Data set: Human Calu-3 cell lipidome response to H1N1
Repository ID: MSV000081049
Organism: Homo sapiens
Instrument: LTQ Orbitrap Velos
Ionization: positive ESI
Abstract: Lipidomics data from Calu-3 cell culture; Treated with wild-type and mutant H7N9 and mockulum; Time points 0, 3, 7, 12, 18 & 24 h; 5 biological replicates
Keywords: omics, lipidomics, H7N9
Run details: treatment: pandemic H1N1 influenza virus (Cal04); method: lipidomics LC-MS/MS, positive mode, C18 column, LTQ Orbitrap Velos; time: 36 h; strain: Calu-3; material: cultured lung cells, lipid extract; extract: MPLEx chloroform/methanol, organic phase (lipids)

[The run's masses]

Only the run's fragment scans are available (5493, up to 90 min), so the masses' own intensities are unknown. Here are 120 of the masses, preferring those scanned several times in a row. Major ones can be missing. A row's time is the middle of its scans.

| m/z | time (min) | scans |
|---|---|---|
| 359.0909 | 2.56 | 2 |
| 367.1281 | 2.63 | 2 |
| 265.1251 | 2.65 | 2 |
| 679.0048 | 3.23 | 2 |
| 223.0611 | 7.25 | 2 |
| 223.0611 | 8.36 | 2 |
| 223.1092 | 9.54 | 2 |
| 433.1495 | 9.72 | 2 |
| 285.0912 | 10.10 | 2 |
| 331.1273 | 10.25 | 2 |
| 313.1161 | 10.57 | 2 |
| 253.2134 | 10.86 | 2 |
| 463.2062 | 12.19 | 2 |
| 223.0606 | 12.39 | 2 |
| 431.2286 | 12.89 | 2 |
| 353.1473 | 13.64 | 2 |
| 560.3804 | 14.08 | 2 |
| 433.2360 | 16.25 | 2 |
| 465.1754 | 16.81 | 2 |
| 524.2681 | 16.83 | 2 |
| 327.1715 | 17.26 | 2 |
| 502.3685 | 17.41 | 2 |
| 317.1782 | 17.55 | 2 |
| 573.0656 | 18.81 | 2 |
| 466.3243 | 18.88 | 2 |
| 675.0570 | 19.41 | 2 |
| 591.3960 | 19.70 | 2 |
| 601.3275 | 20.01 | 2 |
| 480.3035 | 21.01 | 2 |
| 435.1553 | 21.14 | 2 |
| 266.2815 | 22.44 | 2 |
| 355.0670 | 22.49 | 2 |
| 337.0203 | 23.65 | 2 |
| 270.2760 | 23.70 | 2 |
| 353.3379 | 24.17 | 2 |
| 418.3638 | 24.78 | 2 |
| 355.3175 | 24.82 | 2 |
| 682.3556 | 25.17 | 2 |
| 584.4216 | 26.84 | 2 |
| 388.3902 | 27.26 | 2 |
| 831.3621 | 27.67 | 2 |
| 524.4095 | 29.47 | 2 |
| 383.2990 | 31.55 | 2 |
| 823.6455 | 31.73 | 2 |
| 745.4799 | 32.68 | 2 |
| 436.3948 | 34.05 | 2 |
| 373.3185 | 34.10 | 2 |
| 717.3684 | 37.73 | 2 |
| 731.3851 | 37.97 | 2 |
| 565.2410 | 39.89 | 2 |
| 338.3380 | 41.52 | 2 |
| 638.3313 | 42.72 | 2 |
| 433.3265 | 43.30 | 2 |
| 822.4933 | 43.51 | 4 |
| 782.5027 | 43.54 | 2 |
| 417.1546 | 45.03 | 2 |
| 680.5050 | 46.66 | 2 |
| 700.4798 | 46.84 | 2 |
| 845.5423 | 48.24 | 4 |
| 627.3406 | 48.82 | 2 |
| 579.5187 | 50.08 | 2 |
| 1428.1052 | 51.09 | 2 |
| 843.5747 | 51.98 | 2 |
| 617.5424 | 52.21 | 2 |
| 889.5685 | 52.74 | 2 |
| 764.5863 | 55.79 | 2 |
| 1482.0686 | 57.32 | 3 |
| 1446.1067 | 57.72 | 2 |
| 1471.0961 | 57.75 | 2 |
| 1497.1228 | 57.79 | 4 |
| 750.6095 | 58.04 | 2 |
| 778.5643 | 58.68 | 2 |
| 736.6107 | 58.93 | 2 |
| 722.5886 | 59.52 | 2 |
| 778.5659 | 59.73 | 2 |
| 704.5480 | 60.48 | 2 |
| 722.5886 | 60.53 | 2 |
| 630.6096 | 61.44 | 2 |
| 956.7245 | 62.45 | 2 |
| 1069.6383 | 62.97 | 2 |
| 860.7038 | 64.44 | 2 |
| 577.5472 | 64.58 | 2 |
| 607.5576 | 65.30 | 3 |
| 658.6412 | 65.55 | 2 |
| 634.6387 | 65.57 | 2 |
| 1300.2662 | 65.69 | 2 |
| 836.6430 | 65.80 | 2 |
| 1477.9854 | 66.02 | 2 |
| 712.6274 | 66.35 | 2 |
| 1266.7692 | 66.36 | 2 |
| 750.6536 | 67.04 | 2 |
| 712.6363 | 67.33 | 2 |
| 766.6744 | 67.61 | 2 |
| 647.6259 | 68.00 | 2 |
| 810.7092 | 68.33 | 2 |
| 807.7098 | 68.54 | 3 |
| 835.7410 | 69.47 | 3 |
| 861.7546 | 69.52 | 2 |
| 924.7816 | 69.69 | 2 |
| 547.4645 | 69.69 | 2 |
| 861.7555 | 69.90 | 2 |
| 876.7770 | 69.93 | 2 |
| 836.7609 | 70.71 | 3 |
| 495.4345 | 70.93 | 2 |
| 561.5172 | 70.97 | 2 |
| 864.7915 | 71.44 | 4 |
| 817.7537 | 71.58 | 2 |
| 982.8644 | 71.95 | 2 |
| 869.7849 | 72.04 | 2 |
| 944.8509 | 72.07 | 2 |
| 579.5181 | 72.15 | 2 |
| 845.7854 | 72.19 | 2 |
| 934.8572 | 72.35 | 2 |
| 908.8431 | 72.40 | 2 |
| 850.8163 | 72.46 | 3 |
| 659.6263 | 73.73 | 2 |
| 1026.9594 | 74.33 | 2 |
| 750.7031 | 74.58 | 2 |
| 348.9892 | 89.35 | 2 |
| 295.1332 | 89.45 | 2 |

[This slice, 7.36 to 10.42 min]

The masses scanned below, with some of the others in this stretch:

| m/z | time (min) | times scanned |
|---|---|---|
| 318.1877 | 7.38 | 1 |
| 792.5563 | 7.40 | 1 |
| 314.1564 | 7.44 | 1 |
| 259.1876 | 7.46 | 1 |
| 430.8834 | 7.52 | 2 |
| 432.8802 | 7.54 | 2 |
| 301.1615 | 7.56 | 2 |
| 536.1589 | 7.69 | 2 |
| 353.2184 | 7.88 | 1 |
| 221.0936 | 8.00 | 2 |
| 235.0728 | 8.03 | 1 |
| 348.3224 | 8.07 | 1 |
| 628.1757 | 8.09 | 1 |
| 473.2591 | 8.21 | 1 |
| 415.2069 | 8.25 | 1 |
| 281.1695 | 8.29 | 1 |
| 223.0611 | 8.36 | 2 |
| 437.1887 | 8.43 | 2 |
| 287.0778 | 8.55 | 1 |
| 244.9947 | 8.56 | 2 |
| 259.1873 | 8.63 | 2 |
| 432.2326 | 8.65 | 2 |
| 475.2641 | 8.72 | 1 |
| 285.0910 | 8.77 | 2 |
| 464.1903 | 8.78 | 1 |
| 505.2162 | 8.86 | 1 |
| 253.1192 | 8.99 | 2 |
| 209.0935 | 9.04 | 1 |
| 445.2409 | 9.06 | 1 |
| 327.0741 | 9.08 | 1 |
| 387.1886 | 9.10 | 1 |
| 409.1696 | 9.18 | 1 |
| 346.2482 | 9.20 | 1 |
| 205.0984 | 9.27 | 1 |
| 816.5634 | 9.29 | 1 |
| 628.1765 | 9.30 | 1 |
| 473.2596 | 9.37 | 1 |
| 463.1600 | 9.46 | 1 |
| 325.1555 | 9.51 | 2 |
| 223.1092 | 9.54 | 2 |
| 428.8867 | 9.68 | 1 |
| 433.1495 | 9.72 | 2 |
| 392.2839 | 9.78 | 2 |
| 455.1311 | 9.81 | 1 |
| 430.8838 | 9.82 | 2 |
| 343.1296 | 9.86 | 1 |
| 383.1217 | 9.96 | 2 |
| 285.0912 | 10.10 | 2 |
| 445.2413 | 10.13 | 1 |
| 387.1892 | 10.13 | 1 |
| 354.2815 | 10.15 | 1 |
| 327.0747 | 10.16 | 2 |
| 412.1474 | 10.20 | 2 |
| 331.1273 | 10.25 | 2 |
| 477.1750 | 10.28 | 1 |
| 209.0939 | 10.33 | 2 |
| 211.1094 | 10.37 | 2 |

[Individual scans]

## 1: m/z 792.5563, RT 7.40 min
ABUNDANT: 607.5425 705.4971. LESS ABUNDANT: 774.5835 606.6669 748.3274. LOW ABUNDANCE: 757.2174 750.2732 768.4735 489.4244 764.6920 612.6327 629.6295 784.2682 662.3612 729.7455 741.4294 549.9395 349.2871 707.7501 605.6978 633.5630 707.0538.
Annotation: Best ion formula, uncertain: C45H79NO8P+. This scan alone may not settle the call.

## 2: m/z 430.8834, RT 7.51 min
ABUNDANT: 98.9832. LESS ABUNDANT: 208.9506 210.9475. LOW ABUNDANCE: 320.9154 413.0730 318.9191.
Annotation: Reads as inorganic or metal-containing ion.

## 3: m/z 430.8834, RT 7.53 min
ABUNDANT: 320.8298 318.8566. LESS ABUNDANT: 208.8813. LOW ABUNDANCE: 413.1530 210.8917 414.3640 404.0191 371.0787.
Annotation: Reads as inorganic or metal-containing ion.

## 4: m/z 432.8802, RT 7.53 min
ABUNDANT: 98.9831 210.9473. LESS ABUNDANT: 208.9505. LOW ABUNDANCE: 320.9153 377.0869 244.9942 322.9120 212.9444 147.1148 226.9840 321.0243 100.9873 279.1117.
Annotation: Reads as inorganic or metal-containing ion.

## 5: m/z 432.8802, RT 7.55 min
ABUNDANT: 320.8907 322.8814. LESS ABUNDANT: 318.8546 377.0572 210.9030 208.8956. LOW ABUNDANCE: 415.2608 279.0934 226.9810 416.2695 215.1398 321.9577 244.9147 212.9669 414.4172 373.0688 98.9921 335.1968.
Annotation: Reads as inorganic or metal-containing ion.

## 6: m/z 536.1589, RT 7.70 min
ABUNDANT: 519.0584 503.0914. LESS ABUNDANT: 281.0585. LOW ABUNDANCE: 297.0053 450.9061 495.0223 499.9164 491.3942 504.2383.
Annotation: Reads as siloxane background ion. This scan alone may not settle the call.

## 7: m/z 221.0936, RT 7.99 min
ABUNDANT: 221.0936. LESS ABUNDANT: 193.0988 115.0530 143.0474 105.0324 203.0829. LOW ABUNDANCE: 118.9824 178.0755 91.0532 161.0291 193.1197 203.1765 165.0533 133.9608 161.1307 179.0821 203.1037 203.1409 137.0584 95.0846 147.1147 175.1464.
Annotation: Precursor loses H2O to 203.0829, CO to 193.0988, C6H6 to 143.0474. No formula scored well. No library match.

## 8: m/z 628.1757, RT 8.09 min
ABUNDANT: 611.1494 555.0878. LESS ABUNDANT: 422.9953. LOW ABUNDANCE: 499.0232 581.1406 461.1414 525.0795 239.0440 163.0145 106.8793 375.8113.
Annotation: Precursor loses NH3 to 611.1494. Ranked ion formulas (unconfirmed): C29H30N3O13+ 0.33; C33H30N3O8S+ 0.17. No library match.

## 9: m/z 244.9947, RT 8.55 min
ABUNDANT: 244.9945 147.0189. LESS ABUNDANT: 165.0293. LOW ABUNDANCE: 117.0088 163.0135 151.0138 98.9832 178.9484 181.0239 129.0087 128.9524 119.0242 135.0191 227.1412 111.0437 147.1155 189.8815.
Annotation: Precursor loses HPO3 to 165.0293. Ranked ion formulas (unconfirmed): C8H6ClN2O5+ 0.10. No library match.

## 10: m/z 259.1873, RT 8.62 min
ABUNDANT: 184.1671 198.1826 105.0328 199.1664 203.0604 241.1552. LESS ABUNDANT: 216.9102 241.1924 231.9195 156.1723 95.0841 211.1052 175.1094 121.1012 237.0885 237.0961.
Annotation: Precursor loses C2H4O2 to 199.1664. No formula scored well. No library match.

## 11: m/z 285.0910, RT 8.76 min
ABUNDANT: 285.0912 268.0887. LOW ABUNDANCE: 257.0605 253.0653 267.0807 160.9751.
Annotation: Ranked ion formulas (unconfirmed): C20H13O2+ 0.88. If right, neutral C20H12O2, [M+H]+. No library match.

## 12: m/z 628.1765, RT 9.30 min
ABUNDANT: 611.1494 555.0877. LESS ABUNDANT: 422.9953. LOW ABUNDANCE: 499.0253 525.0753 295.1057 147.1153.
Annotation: Precursor loses NH3 to 611.1494. Ranked ion formulas (unconfirmed): C29H30N3O13+ 0.41. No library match.

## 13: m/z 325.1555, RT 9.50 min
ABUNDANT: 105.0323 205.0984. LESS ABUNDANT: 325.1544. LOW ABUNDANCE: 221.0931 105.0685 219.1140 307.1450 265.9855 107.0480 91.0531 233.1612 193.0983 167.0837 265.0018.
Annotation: Best ion formula, uncertain: C19H21N2O3+. This scan alone may not settle the call.

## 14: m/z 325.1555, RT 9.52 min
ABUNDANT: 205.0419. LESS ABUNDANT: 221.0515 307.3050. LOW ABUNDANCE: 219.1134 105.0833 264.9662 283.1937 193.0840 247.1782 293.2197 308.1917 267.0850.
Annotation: Best ion formula, uncertain: C19H21N2O3+. This scan alone may not settle the call. Much of the strong signal is not assigned to this ion.

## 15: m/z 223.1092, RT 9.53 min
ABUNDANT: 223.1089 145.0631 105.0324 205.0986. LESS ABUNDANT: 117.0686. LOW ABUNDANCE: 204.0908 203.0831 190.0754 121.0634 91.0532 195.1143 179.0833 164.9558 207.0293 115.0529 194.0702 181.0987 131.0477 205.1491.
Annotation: Precursor loses H2O to 205.0986, C6H6 to 145.0631. No formula scored well. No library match.

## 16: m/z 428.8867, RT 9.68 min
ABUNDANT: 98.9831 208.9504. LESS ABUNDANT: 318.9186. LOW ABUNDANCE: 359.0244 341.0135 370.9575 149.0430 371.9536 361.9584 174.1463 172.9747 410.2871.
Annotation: Reads as inorganic or metal-containing ion.

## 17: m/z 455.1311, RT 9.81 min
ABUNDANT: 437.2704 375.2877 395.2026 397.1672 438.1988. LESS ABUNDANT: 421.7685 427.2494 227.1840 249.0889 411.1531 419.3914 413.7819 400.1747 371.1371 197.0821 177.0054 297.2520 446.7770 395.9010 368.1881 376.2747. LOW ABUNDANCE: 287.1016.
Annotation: Best ion formula, uncertain: C22H24NaO9+. Much of the strong signal is not assigned to this ion.

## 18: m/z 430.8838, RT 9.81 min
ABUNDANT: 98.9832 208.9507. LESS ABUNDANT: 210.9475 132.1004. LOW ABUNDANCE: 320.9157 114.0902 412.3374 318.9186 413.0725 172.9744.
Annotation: Reads as inorganic or metal-containing ion.

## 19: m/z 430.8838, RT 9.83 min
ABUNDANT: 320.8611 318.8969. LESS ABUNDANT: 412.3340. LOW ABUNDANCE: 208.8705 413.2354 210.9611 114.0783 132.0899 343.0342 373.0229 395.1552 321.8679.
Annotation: Reads as inorganic or metal-containing ion. This scan alone may not settle the call.

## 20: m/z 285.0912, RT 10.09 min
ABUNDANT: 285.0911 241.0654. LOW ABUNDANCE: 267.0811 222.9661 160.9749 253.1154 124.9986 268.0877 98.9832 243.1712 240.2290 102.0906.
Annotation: Ranked ion formulas (unconfirmed): C20H13O2+ 0.89; C12H17N2O4S+ 0.09. If right, neutral C20H12O2, [M+H]+. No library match.

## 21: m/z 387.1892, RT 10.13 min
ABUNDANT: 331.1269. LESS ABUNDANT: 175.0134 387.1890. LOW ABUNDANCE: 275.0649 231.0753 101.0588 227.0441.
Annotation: Best ion formula, uncertain: C21H27N2O5+. This scan alone may not settle the call.

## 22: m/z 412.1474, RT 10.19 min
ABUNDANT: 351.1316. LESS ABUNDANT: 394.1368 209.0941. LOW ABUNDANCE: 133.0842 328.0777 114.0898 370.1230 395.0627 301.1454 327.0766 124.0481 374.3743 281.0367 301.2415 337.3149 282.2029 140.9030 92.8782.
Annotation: Precursor loses H2O to 394.1368. Ranked ion formulas (unconfirmed): C22H20F2N3O3+ 0.32. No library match.

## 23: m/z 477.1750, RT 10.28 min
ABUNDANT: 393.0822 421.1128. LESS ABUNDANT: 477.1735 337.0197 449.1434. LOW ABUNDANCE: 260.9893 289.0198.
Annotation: Precursor loses C2H4 to 449.1434, C4H8 to 421.1128. Ranked ion formulas (unconfirmed): C24H29O10+ 0.88. Assuming C24H29O10+: peaks explained: 449.1434 C22H25O10+, 421.1128 C20H21O10+, 393.0822 C18H17O10+, 337.0197 C14H9O10+. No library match.

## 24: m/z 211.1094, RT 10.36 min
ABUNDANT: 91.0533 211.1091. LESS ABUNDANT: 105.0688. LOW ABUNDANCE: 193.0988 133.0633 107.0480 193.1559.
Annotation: Best ion formula, uncertain: C8H20O4P+. This scan alone may not settle the call.
Fragment ions: 211.1091: C8H20O4P+ precursor; 193.0988: C8H18O3P+ (H2O lost); 91.0533: C7H7+

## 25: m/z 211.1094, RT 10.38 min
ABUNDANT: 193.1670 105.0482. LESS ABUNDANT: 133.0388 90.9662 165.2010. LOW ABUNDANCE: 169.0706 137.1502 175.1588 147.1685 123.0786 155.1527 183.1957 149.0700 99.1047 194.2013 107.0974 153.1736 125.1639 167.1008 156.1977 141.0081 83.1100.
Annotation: Best ion formula, uncertain: C8H20O4P+. This scan alone may not settle the call. Much of the strong signal is not assigned to this ion.

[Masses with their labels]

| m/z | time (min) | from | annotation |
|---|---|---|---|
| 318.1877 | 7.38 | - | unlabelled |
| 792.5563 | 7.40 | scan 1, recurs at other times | tentatively C45H79NO8P+ (perhaps background, or a peak's tail) |
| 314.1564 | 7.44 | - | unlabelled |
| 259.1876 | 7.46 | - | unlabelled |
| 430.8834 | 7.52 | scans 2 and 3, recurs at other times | probably an inorganic or metal-containing ion (perhaps background, or a peak's tail) |
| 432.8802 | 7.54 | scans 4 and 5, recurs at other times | probably an inorganic or metal-containing ion (perhaps background, or a peak's tail) |
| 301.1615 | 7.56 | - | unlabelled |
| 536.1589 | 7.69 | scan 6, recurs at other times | probably a siloxane background ion (perhaps background, or a peak's tail) |
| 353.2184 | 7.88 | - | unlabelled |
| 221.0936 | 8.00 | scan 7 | unlabelled |
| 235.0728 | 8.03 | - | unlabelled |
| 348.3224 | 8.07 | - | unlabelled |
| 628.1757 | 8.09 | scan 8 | unlabelled |
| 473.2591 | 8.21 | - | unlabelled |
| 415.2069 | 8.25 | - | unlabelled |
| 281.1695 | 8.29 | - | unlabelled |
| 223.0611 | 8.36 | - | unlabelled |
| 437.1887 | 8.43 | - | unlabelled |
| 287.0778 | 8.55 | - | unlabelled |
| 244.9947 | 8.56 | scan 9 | unlabelled |
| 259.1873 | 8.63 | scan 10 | unlabelled |
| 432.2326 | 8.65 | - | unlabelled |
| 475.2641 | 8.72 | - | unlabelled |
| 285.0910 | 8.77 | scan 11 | unlabelled |
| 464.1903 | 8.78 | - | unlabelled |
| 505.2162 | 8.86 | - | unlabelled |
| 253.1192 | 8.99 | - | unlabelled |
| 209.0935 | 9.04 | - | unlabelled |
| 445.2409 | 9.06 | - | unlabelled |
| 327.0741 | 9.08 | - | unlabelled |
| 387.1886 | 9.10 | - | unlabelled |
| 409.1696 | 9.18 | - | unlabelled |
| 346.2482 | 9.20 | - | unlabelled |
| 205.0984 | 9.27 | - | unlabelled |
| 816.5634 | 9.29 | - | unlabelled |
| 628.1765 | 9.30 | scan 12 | unlabelled |
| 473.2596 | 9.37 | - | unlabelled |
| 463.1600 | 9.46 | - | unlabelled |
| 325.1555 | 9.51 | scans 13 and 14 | tentatively C19H21N2O3+ |
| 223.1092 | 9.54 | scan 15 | unlabelled |
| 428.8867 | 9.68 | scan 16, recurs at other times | probably an inorganic or metal-containing ion (perhaps background, or a peak's tail) |
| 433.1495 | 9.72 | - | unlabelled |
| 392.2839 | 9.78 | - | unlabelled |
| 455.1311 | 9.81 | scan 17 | tentatively C22H24NaO9+ (the spectrum may be mixed) |
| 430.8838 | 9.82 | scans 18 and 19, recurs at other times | probably an inorganic or metal-containing ion (perhaps background, or a peak's tail) |
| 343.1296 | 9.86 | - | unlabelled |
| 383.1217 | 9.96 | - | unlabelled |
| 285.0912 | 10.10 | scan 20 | unlabelled |
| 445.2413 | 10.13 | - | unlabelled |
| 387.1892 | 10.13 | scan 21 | tentatively C21H27N2O5+ |
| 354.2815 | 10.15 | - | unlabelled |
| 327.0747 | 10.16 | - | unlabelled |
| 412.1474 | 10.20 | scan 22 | unlabelled |
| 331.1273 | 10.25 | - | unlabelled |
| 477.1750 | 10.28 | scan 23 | unlabelled |
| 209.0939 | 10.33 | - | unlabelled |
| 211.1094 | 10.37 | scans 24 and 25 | tentatively C8H20O4P+ |